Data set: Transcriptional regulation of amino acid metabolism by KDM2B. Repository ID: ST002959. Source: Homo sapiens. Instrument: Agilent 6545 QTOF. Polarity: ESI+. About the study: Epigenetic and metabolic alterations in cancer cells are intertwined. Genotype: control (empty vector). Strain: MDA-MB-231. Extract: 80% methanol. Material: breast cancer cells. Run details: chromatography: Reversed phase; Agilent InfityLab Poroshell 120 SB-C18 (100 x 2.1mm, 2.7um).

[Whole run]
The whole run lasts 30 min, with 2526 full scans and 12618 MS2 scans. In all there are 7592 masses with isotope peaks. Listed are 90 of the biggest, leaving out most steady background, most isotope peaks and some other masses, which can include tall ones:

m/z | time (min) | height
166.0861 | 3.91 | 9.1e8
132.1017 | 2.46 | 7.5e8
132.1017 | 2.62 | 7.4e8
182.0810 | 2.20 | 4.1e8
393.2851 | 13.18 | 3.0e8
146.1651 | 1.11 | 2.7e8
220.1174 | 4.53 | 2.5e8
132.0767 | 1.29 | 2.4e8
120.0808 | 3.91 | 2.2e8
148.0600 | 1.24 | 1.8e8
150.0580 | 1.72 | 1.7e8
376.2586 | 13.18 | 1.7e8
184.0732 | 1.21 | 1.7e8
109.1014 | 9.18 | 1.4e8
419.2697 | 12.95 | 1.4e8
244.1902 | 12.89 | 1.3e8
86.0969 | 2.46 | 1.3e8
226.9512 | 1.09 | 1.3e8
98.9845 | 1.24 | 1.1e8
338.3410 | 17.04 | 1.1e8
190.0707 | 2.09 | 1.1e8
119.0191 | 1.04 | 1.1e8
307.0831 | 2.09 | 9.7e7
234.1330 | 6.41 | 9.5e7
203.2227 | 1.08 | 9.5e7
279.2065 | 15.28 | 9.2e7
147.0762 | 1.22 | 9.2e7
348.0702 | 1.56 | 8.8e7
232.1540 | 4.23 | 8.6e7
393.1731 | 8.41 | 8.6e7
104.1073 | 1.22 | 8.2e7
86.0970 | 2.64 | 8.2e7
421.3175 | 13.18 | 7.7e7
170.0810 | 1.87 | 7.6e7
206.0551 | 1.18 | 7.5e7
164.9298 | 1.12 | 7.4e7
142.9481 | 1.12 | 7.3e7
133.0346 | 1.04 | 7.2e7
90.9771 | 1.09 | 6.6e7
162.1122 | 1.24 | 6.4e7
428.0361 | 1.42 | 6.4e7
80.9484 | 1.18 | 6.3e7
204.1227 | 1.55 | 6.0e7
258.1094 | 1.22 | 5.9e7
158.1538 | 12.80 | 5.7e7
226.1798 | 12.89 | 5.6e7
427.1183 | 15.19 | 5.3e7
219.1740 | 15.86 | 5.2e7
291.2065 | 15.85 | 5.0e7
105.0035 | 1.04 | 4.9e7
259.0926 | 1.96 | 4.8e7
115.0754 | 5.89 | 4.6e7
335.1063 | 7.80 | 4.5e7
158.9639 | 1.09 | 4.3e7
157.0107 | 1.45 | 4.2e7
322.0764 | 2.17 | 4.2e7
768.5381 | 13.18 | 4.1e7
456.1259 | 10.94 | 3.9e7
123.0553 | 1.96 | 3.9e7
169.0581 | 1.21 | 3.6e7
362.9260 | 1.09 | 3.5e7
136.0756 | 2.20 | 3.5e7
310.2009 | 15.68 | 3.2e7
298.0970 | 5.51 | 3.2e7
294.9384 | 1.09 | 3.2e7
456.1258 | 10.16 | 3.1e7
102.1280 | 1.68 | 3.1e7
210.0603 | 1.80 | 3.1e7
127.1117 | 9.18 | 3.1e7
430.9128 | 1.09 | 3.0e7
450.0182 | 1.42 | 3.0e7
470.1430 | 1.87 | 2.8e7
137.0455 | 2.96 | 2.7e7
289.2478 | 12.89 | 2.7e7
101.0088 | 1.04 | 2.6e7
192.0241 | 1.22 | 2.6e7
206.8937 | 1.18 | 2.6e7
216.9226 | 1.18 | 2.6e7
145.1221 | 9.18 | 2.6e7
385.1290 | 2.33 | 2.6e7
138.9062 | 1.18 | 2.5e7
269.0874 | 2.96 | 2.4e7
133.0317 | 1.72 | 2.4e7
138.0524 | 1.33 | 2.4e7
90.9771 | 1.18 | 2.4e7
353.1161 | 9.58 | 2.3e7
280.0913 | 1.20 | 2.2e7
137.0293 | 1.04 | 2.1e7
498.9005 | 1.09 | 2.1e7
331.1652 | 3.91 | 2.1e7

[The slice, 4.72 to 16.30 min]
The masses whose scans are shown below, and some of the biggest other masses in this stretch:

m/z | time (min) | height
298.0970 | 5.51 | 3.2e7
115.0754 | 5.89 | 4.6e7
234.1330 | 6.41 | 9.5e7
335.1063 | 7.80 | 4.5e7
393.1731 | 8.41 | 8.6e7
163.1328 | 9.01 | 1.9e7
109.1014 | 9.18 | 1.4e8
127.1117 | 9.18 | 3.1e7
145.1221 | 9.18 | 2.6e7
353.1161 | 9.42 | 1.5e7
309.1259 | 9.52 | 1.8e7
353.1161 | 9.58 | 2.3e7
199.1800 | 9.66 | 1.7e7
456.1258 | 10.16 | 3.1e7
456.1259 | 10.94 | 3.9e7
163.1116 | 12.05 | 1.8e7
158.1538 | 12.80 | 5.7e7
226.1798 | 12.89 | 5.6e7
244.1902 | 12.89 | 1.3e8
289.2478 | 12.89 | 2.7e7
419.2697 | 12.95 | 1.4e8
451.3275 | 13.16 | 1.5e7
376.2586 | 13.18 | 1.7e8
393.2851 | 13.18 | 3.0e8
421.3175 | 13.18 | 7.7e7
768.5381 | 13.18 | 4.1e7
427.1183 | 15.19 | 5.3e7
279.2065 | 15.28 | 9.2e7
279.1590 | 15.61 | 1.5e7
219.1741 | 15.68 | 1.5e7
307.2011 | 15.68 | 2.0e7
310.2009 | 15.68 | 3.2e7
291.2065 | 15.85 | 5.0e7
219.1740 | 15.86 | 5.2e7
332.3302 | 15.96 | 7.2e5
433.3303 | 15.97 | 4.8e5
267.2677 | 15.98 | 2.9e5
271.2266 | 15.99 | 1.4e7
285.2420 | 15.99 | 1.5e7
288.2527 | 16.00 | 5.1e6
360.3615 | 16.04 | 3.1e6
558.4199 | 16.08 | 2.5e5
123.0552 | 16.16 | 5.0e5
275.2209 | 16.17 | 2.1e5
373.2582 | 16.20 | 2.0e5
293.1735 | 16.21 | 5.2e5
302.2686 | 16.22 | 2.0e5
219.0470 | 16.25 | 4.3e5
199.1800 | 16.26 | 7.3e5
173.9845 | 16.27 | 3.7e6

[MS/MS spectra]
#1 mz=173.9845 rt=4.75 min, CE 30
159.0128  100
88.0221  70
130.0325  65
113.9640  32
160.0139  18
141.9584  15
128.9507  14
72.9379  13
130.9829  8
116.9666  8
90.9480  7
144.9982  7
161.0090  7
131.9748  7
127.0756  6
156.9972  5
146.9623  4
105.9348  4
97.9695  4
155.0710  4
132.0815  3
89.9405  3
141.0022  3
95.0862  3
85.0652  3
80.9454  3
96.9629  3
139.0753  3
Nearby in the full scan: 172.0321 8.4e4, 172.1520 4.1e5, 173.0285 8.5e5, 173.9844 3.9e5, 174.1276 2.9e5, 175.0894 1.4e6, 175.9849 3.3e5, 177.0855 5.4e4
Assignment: Reads as inorganic or metal-containing ion.

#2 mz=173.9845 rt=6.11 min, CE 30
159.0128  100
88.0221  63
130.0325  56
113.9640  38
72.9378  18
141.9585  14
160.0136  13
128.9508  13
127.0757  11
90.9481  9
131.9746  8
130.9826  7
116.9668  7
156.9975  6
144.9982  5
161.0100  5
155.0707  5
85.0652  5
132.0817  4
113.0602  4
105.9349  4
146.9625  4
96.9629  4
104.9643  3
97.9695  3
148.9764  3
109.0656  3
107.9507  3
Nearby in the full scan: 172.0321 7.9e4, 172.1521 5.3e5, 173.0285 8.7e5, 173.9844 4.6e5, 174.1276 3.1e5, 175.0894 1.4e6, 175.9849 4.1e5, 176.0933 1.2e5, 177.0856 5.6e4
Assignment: Reads as inorganic or metal-containing ion.

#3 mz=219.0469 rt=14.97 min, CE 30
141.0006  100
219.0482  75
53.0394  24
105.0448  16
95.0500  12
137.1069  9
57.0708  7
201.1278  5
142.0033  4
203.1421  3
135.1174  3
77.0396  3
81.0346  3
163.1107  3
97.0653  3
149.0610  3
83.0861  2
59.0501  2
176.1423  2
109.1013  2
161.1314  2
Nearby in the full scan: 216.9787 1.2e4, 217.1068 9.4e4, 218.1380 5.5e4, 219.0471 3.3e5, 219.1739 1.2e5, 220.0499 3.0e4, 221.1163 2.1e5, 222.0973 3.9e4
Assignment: C12H10O2S, seen as [M+H]+; assigned to Diphenylsulfone, O=S(=O)(c1ccccc1)c1ccccc1. Likely class: Benzene and substituted derivatives.
Possible structures for C12H10O2S [M+H]+ (probability):
- Diphenylsulfone, O=S(=O)(c1ccccc1)c1ccccc1 0.92
- none of these 0.08
Peaks:
- m/z 219.0482 precursor
- m/z 141.0006 C6H5O2S+
- m/z 95.0500 C6H7O+
- m/z 53.0394 C4H5+

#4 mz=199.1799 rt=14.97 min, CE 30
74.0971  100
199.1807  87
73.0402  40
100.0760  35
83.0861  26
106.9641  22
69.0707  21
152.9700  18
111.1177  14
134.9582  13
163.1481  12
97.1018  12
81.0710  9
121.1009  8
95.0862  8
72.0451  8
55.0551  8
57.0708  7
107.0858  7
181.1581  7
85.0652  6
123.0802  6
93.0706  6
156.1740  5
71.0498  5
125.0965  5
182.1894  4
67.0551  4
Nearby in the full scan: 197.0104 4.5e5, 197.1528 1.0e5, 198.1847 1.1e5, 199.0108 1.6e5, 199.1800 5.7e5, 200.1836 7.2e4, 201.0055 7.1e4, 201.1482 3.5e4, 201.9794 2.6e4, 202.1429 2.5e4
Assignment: C11H23N2O+; most likely C11H22N2O as [M+H]+. No structure assigned.
Possible structures for C11H22N2O [M+H]+ (probability):
- 3-cyclohexyl-1,1-diethylurea, CCN(CC)C(=O)NC1CCCCC1 0.10
- none of these 0.90
Peaks:
- m/z 199.1807 precursor
- m/z 125.0965 C8H13O+
- m/z 121.1009 C9H13+
- m/z 111.1177 C8H15+
- m/z 107.0858 C8H11+
- m/z 100.0760 C5H10NO+
- m/z 97.1018 C7H13+
- m/z 95.0862 C7H11+
- m/z 93.0706 C7H9+
- m/z 85.0652 C5H9O+
- m/z 83.0861 C6H11+
- m/z 81.0710 C6H9+
- m/z 74.0971 C4H12N+
- m/z 73.0402 C2H5N2O+
- m/z 72.0451 C3H6NO+
- m/z 71.0498 C4H7O+
- m/z 69.0707 C5H9+
- m/z 67.0551 C5H7+
- m/z 57.0708 C4H9+
- m/z 55.0551 C4H7+

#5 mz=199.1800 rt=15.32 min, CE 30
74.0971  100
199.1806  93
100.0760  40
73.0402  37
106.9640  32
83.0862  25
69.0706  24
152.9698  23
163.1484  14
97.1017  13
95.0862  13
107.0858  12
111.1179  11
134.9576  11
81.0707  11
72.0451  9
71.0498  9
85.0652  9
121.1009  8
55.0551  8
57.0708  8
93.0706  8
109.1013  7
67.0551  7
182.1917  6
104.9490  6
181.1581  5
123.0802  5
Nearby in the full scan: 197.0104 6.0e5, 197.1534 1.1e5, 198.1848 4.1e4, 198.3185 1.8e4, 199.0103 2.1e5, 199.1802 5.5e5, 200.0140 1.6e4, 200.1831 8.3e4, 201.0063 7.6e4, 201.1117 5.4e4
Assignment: C11H23N2O+; most likely C11H22N2O as [M+H]+. No structure assigned.
Possible structures for C11H22N2O [M+H]+ (probability):
- 3-cyclohexyl-1,1-diethylurea, CCN(CC)C(=O)NC1CCCCC1 0.10
- none of these 0.90
Peaks:
- m/z 199.1806 precursor
- m/z 121.1009 C9H13+
- m/z 111.1179 C8H15+
- m/z 109.1013 C8H13+
- m/z 107.0858 C8H11+
- m/z 100.0760 C5H10NO+
- m/z 97.1017 C7H13+
- m/z 95.0862 C7H11+
- m/z 93.0706 C7H9+
- m/z 85.0652 C5H9O+
- m/z 83.0862 C6H11+
- m/z 81.0707 C6H9+
- m/z 74.0971 C4H12N+
- m/z 73.0402 C2H5N2O+
- m/z 72.0451 C3H6NO+
- m/z 71.0498 C4H7O+
- m/z 69.0706 C5H9+
- m/z 67.0551 C5H7+
- m/z 57.0708 C4H9+
- m/z 55.0551 C4H7+

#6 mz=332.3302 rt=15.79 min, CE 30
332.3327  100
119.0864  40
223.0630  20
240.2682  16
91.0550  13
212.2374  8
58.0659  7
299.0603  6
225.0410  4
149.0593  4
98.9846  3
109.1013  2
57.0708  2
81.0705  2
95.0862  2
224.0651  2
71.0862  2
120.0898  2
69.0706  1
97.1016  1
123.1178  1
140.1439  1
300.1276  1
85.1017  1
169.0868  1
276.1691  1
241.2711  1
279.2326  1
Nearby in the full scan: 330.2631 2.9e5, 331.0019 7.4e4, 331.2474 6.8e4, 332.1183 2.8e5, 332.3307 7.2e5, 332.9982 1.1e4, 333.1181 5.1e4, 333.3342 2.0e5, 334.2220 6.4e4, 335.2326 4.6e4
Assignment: Ion formula C23H42N+; adduct and structure open.
Peaks:
- m/z 332.3327 precursor
- m/z 212.2374 C14H30N+
- m/z 119.0864 C9H11+
- m/z 109.1013 C8H13+
- m/z 95.0862 C7H11+
- m/z 91.0550 C7H7+
- m/z 81.0705 C6H9+
- m/z 71.0862 C5H11+
- m/z 58.0659 C3H8N+
- m/z 57.0708 C4H9+

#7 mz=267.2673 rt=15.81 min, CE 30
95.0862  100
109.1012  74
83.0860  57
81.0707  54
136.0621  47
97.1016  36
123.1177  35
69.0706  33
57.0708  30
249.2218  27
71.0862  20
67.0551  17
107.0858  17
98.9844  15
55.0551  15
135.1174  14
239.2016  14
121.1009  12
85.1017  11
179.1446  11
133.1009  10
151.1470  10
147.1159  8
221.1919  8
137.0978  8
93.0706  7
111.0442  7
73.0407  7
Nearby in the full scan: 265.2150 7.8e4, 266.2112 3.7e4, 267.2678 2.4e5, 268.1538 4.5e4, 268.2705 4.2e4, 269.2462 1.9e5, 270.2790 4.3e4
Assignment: C18H35O+; most likely C18H34O as [M+H]+. No structure assigned.
Peaks:
- m/z 135.1174 C10H15+
- m/z 123.1177 C9H15+
- m/z 121.1009 C9H13+
- m/z 109.1012 C8H13+
- m/z 107.0858 C8H11+
- m/z 97.1016 C7H13+
- m/z 95.0862 C7H11+
- m/z 93.0706 C7H9+
- m/z 85.1017 C6H13+
- m/z 83.0860 C6H11+
- m/z 81.0707 C6H9+
- m/z 71.0862 C5H11+
- m/z 69.0706 C5H9+
- m/z 67.0551 C5H7+
- m/z 57.0708 C4H9+
- m/z 55.0551 C4H7+

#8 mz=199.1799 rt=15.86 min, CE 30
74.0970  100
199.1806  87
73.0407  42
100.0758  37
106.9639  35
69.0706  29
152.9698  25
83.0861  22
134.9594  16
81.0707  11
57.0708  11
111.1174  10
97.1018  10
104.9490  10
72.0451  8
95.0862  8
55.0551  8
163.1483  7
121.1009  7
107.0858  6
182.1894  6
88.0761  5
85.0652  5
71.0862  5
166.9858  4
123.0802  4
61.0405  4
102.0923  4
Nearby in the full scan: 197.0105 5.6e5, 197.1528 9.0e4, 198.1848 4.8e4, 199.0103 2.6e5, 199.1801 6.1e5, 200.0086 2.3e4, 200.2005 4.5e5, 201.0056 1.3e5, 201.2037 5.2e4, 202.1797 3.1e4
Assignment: C11H23N2O+; most likely C11H22N2O as [M+H]+. No structure assigned.
Possible structures for C11H22N2O [M+H]+ (probability):
- 3-cyclohexyl-1,1-diethylurea, CCN(CC)C(=O)NC1CCCCC1 0.10
- none of these 0.90
Peaks:
- m/z 199.1806 precursor
- m/z 121.1009 C9H13+
- m/z 111.1174 C8H15+
- m/z 107.0858 C8H11+
- m/z 102.0923 C5H12NO+
- m/z 100.0758 C5H10NO+
- m/z 97.1018 C7H13+
- m/z 95.0862 C7H11+
- m/z 88.0761 C4H10NO+
- m/z 85.0652 C5H9O+
- m/z 83.0861 C6H11+
- m/z 81.0707 C6H9+
- m/z 74.0970 C4H12N+
- m/z 73.0407 C2H5N2O+
- m/z 72.0451 C3H6NO+
- m/z 71.0862 C5H11+
- m/z 69.0706 C5H9+
- m/z 57.0708 C4H9+
- m/z 55.0551 C4H7+

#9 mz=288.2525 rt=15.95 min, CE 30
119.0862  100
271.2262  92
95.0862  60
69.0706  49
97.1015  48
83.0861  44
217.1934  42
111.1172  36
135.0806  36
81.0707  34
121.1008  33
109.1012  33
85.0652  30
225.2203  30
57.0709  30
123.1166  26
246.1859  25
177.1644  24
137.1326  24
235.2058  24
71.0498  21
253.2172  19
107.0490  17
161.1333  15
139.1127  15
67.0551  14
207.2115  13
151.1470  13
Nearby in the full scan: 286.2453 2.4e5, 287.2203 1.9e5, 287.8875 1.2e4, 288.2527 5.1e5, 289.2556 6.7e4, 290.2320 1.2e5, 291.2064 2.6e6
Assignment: C16H34NO3+; most likely C16H30O3 as [M+NH4]+. No structure assigned.
Peaks:
- m/z 253.2172 C16H29O2+
- m/z 235.2058 C16H27O+
- m/z 207.2115 C15H27+
- m/z 177.1644 C13H21+
- m/z 139.1127 C9H15O+
- m/z 137.1326 C10H17+
- m/z 135.0806 C9H11O+
- m/z 123.1166 C9H15+
- m/z 121.1008 C9H13+
- m/z 119.0862 C9H11+
- m/z 111.1172 C8H15+
- m/z 109.1012 C8H13+
- m/z 107.0490 C7H7O+
- m/z 97.1015 C7H13+
- m/z 95.0862 C7H11+
- m/z 85.0652 C5H9O+
- m/z 83.0861 C6H11+
- m/z 81.0707 C6H9+
- m/z 71.0498 C4H7O+
- m/z 69.0706 C5H9+
- m/z 67.0551 C5H7+
- m/z 57.0709 C4H9+

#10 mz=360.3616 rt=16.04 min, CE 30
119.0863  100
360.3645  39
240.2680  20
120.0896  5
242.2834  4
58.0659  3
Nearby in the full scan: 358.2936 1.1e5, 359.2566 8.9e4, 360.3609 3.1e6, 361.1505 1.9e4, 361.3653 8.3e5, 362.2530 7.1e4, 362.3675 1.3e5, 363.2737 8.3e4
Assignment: [M]+ of C25H46N; a weak lead is (4-ethylphenyl)methyl-dimethyl-tetradecylazanium, CCCCCCCCCCCCCC[N+](C)(C)Cc1ccc(CC)cc1 or something close to it. Likely class: Benzene and substituted derivatives.
Peaks:
- m/z 360.3645 precursor
- m/z 119.0863 C9H11+

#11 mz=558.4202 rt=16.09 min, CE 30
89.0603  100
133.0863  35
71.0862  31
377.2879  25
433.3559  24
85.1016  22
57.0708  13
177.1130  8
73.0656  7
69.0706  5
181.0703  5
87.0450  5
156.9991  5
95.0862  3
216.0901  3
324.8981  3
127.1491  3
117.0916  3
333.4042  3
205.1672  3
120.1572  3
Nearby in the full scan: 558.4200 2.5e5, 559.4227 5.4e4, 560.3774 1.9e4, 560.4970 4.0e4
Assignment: [M+NH4]+ of C27H56O10; best candidate, uncertain: CCCCCCCCCOCCOCCOCCOCCOCCOCCOCCOCCOCCO. Likely class: Organooxygen compounds.
Possible structures for C27H56O10 [M+NH4]+ (probability):
- CCCCCCCCCOCCOCCOCCOCCOCCOCCOCCOCCOCCO 0.53
- none of these 0.47
Peaks:
- m/z 177.1130 C8H17O4+
- m/z 133.0863 C6H13O3+
- m/z 89.0603 C4H9O2+
- m/z 87.0450 C4H7O2+
- m/z 85.1016 C6H13+
- m/z 73.0656 C4H9O+
- m/z 71.0862 C5H11+
- m/z 69.0706 C5H9+
- m/z 57.0708 C4H9+

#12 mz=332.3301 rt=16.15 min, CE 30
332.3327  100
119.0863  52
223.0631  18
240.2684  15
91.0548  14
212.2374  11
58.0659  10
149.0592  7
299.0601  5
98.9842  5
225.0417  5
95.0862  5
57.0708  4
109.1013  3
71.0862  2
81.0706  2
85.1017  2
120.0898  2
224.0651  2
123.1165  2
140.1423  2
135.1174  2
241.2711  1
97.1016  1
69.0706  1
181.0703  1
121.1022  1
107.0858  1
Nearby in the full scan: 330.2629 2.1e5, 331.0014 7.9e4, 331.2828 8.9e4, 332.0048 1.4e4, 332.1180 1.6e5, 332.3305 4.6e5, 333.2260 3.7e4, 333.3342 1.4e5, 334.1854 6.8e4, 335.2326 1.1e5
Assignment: Ion formula C23H42N+; adduct and structure open. This scan alone may not settle the call.
Peaks:
- m/z 332.3327 precursor
- m/z 240.2684 C16H34N+
- m/z 212.2374 C14H30N+
- m/z 119.0863 C9H11+
- m/z 109.1013 C8H13+
- m/z 95.0862 C7H11+
- m/z 91.0548 C7H7+
- m/z 85.1017 C6H13+
- m/z 81.0706 C6H9+
- m/z 71.0862 C5H11+
- m/z 58.0659 C3H8N+
- m/z 57.0708 C4H9+

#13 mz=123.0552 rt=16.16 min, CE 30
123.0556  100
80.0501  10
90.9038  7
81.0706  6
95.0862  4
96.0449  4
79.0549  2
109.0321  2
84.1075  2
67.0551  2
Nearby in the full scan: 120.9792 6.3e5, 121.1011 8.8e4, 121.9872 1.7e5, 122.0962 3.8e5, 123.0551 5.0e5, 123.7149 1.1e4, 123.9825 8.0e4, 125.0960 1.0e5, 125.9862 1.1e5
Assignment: Likely Nicotinamide, NC(=O)c1cccnc1 (C6H6N2O, [M+H]+).

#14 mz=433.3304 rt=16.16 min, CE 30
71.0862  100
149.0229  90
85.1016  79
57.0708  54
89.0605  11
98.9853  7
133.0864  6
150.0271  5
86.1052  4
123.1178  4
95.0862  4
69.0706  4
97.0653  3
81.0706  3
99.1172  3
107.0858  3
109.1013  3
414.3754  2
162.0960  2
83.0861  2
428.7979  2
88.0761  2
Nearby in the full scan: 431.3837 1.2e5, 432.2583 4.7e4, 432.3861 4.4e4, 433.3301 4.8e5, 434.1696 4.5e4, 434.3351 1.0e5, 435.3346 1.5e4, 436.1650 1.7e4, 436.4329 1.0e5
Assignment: C27H45O4+; most likely C27H44O4 as [M+H]+. No structure assigned. Likely class: Benzene and substituted derivatives.
Possible structures for C27H44O4 [M+H]+ (probability):
- CC(C)CCCCCCCOC(=O)c1ccccc1C(=O)OCCCCCCC(C)C 0.14
- 2-O-decyl 1-O-nonyl benzene-1,2-dicarboxylate, CCCCCCCCCCOC(=O)c1ccccc1C(=O)OCCCCCCCCC 0.09
- none of these 0.77
Peaks:
- m/z 149.0229 C8H5O3+
- m/z 85.1016 C6H13+
- m/z 71.0862 C5H11+
- m/z 57.0708 C4H9+

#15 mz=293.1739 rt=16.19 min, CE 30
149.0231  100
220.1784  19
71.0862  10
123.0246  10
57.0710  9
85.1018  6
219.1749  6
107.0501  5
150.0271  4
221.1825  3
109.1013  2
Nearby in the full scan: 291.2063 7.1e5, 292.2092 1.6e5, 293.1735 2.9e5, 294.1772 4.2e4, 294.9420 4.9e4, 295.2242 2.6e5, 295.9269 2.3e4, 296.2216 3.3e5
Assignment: C17H25O4+; most likely C17H24O4 as [M+H]+. No structure assigned. Likely class: Benzene and substituted derivatives.
Possible structures for C17H24O4 [M+H]+ (probability):
- monoisononyl phthalate, CC(C)CCCCCCOC(=O)c1ccccc1C(=O)O 0.18
- 2-nonoxycarbonylbenzoic acid, CCCCCCCCCOC(=O)c1ccccc1C(=O)O 0.17
- none of these 0.65
Peaks:
- m/z 219.1749 C15H23O+
- m/z 149.0231 C8H5O3+
- m/z 107.0501 C7H7O+
- m/z 85.1018 C6H13+
- m/z 71.0862 C5H11+
- m/z 57.0710 C4H9+

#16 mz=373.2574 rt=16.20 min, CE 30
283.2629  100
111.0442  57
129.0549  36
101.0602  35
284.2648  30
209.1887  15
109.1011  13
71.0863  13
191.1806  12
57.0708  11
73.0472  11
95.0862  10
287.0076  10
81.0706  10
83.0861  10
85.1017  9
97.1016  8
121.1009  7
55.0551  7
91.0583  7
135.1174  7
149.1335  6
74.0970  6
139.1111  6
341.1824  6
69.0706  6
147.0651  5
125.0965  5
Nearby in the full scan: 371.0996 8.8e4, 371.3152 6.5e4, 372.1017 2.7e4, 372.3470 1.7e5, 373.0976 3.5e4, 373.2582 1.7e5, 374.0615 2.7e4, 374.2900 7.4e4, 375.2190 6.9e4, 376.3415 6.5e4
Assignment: C20H37O6+; most likely C20H36O6 as [M+H]+. No structure assigned.
Peaks:
- m/z 191.1806 C14H23+
- m/z 149.1335 C11H17+
- m/z 147.0651 C6H11O4+
- m/z 135.1174 C10H15+
- m/z 129.0549 C6H9O3+
- m/z 125.0965 C8H13O+
- m/z 121.1009 C9H13+
- m/z 111.0442 C6H7O2+
- m/z 109.1011 C8H13+
- m/z 101.0602 C5H9O2+
- m/z 97.1016 C7H13+
- m/z 95.0862 C7H11+
- m/z 85.1017 C6H13+
- m/z 83.0861 C6H11+
- m/z 81.0706 C6H9+
- m/z 71.0863 C5H11+
- m/z 69.0706 C5H9+
- m/z 57.0708 C4H9+
- m/z 55.0551 C4H7+

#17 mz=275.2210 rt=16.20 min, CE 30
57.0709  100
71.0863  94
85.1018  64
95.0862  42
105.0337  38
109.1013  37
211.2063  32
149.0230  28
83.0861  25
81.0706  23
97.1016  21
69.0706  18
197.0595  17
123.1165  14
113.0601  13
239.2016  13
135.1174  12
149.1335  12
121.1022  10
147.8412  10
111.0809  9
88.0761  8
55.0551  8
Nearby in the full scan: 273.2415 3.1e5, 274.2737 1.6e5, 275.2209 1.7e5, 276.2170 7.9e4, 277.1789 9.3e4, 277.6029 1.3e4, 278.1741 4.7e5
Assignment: Probably MG 12:0, C15H30O4, as [M+H]+.
Peaks:
- m/z 239.2016 C15H27O2+
- m/z 211.2063 C14H27O+
- m/z 149.1335 C11H17+
- m/z 135.1174 C10H15+
- m/z 123.1165 C9H15+
- m/z 121.1022 C9H13+
- m/z 113.0601 C6H9O2+
- m/z 111.0809 C7H11O+
- m/z 109.1013 C8H13+
- m/z 97.1016 C7H13+
- m/z 95.0862 C7H11+
- m/z 85.1018 C6H13+
- m/z 83.0861 C6H11+
- m/z 81.0706 C6H9+
- m/z 71.0863 C5H11+
- m/z 69.0706 C5H9+
- m/z 57.0709 C4H9+
- m/z 55.0551 C4H7+

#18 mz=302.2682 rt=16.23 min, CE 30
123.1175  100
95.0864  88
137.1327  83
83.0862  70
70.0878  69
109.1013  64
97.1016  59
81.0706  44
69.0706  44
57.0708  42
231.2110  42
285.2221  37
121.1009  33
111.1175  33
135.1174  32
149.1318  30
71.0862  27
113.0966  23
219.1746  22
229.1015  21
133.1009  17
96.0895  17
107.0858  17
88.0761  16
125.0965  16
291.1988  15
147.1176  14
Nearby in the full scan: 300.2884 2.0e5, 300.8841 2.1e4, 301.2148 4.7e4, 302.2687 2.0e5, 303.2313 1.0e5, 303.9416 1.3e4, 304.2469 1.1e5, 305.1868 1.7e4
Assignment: C17H36NO3+; most likely C17H32O3 as [M+NH4]+. No structure assigned.
Peaks:
- m/z 231.2110 C17H27+
- m/z 147.1176 C11H15+
- m/z 137.1327 C10H17+
- m/z 135.1174 C10H15+
- m/z 133.1009 C10H13+
- m/z 125.0965 C8H13O+
- m/z 123.1175 C9H15+
- m/z 121.1009 C9H13+
- m/z 113.0966 C7H13O+
- m/z 111.1175 C8H15+
- m/z 109.1013 C8H13+
- m/z 107.0858 C8H11+
- m/z 97.1016 C7H13+
- m/z 95.0864 C7H11+
- m/z 83.0862 C6H11+
- m/z 81.0706 C6H9+
- m/z 71.0862 C5H11+
- m/z 69.0706 C5H9+
- m/z 57.0708 C4H9+

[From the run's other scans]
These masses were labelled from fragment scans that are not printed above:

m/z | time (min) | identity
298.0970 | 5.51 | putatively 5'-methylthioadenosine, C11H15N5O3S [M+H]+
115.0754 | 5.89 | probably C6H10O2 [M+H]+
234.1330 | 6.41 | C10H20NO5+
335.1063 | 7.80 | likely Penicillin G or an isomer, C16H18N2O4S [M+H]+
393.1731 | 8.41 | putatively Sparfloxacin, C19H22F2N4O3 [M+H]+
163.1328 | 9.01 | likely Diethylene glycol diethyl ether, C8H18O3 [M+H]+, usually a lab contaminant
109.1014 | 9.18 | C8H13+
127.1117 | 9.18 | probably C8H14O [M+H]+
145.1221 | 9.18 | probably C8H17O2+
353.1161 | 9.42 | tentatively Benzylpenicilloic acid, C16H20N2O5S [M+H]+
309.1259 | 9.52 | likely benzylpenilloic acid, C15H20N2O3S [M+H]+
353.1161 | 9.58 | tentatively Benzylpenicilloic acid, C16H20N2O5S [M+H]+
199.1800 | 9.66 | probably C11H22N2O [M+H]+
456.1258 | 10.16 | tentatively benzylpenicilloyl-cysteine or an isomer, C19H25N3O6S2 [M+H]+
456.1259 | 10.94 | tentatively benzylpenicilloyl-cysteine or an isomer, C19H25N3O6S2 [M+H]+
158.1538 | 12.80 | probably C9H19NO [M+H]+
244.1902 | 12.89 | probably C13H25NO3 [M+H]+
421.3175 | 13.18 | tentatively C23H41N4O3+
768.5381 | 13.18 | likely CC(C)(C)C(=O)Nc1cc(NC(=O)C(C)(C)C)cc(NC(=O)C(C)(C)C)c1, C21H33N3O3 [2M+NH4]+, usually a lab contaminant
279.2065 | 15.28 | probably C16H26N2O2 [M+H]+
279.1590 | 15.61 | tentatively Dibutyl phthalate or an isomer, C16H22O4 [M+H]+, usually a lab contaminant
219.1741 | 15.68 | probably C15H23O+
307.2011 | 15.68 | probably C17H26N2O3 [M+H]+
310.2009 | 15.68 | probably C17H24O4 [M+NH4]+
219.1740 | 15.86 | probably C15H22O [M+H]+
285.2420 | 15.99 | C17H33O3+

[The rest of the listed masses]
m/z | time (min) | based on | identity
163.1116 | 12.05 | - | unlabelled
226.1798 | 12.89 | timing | probably [M+H-H2O]+ of the molecule that gives 244.1902 (C13H25NO3)
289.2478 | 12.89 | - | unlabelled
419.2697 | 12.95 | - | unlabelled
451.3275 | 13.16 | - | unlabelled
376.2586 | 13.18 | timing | probably [M+H]+ of the molecule that gives 768.5381 (C21H33N3O3), usually a lab contaminant
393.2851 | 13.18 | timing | probably [M+NH4]+ of the molecule that gives 768.5381 (C21H33N3O3), usually a lab contaminant
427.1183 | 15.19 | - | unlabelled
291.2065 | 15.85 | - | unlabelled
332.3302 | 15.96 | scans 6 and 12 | C23H42N+
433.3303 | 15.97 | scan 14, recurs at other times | probably C27H44O4 [M+H]+ (perhaps background, or a peak's tail)
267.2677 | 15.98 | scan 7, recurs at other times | probably C18H34O [M+H]+ (perhaps background, or a peak's tail)
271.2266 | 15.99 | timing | probably [M+H]+ of the molecule that gives 288.2527 (C16H30O3)
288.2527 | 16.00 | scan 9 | probably C16H30O3 [M+NH4]+
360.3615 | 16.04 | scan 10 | tentatively (4-ethylphenyl)methyl-dimethyl-tetradecylazanium or an isomer, C25H46N [M]+, usually a lab contaminant
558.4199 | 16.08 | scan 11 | tentatively CCCCCCCCCOCCOCCOCCOCCOCCOCCOCCOCCOCCO, C27H56O10 [M+NH4]+, usually a lab contaminant
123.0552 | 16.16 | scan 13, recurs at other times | likely Nicotinamide, C6H6N2O [M+H]+ (perhaps background, or a peak's tail)
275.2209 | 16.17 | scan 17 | likely MG 12:0, C15H30O4 [M+H]+
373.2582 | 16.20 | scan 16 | probably C20H36O6 [M+H]+
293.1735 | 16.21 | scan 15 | probably C17H24O4 [M+H]+
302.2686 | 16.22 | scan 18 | probably C17H32O3 [M+NH4]+
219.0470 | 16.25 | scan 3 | Diphenylsulfone, C12H10O2S [M+H]+, usually a lab contaminant
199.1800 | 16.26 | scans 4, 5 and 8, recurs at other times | probably C11H22N2O [M+H]+ (perhaps background, or a peak's tail)
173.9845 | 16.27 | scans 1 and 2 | probably an inorganic or metal-containing ion

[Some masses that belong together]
- At 12.89 min, 2 masses probably come from one molecule, C13H25NO3: 244.1902 [M+H]+ and 226.1798 [M+H-H2O]+.
- At 13.18 min, 3 masses probably come from one molecule, likely CC(C)(C)C(=O)Nc1cc(NC(=O)C(C)(C)C)cc(NC(=O)C(C)(C)C)c1 (C21H33N3O3), usually a lab contaminant: 768.5381 [2M+NH4]+, 376.2586 [M+H]+ and 393.2851 [M+NH4]+.
- At 16.00 min, 2 masses probably come from one molecule, C16H30O3: 288.2527 [M+NH4]+ and 271.2266 [M+H]+.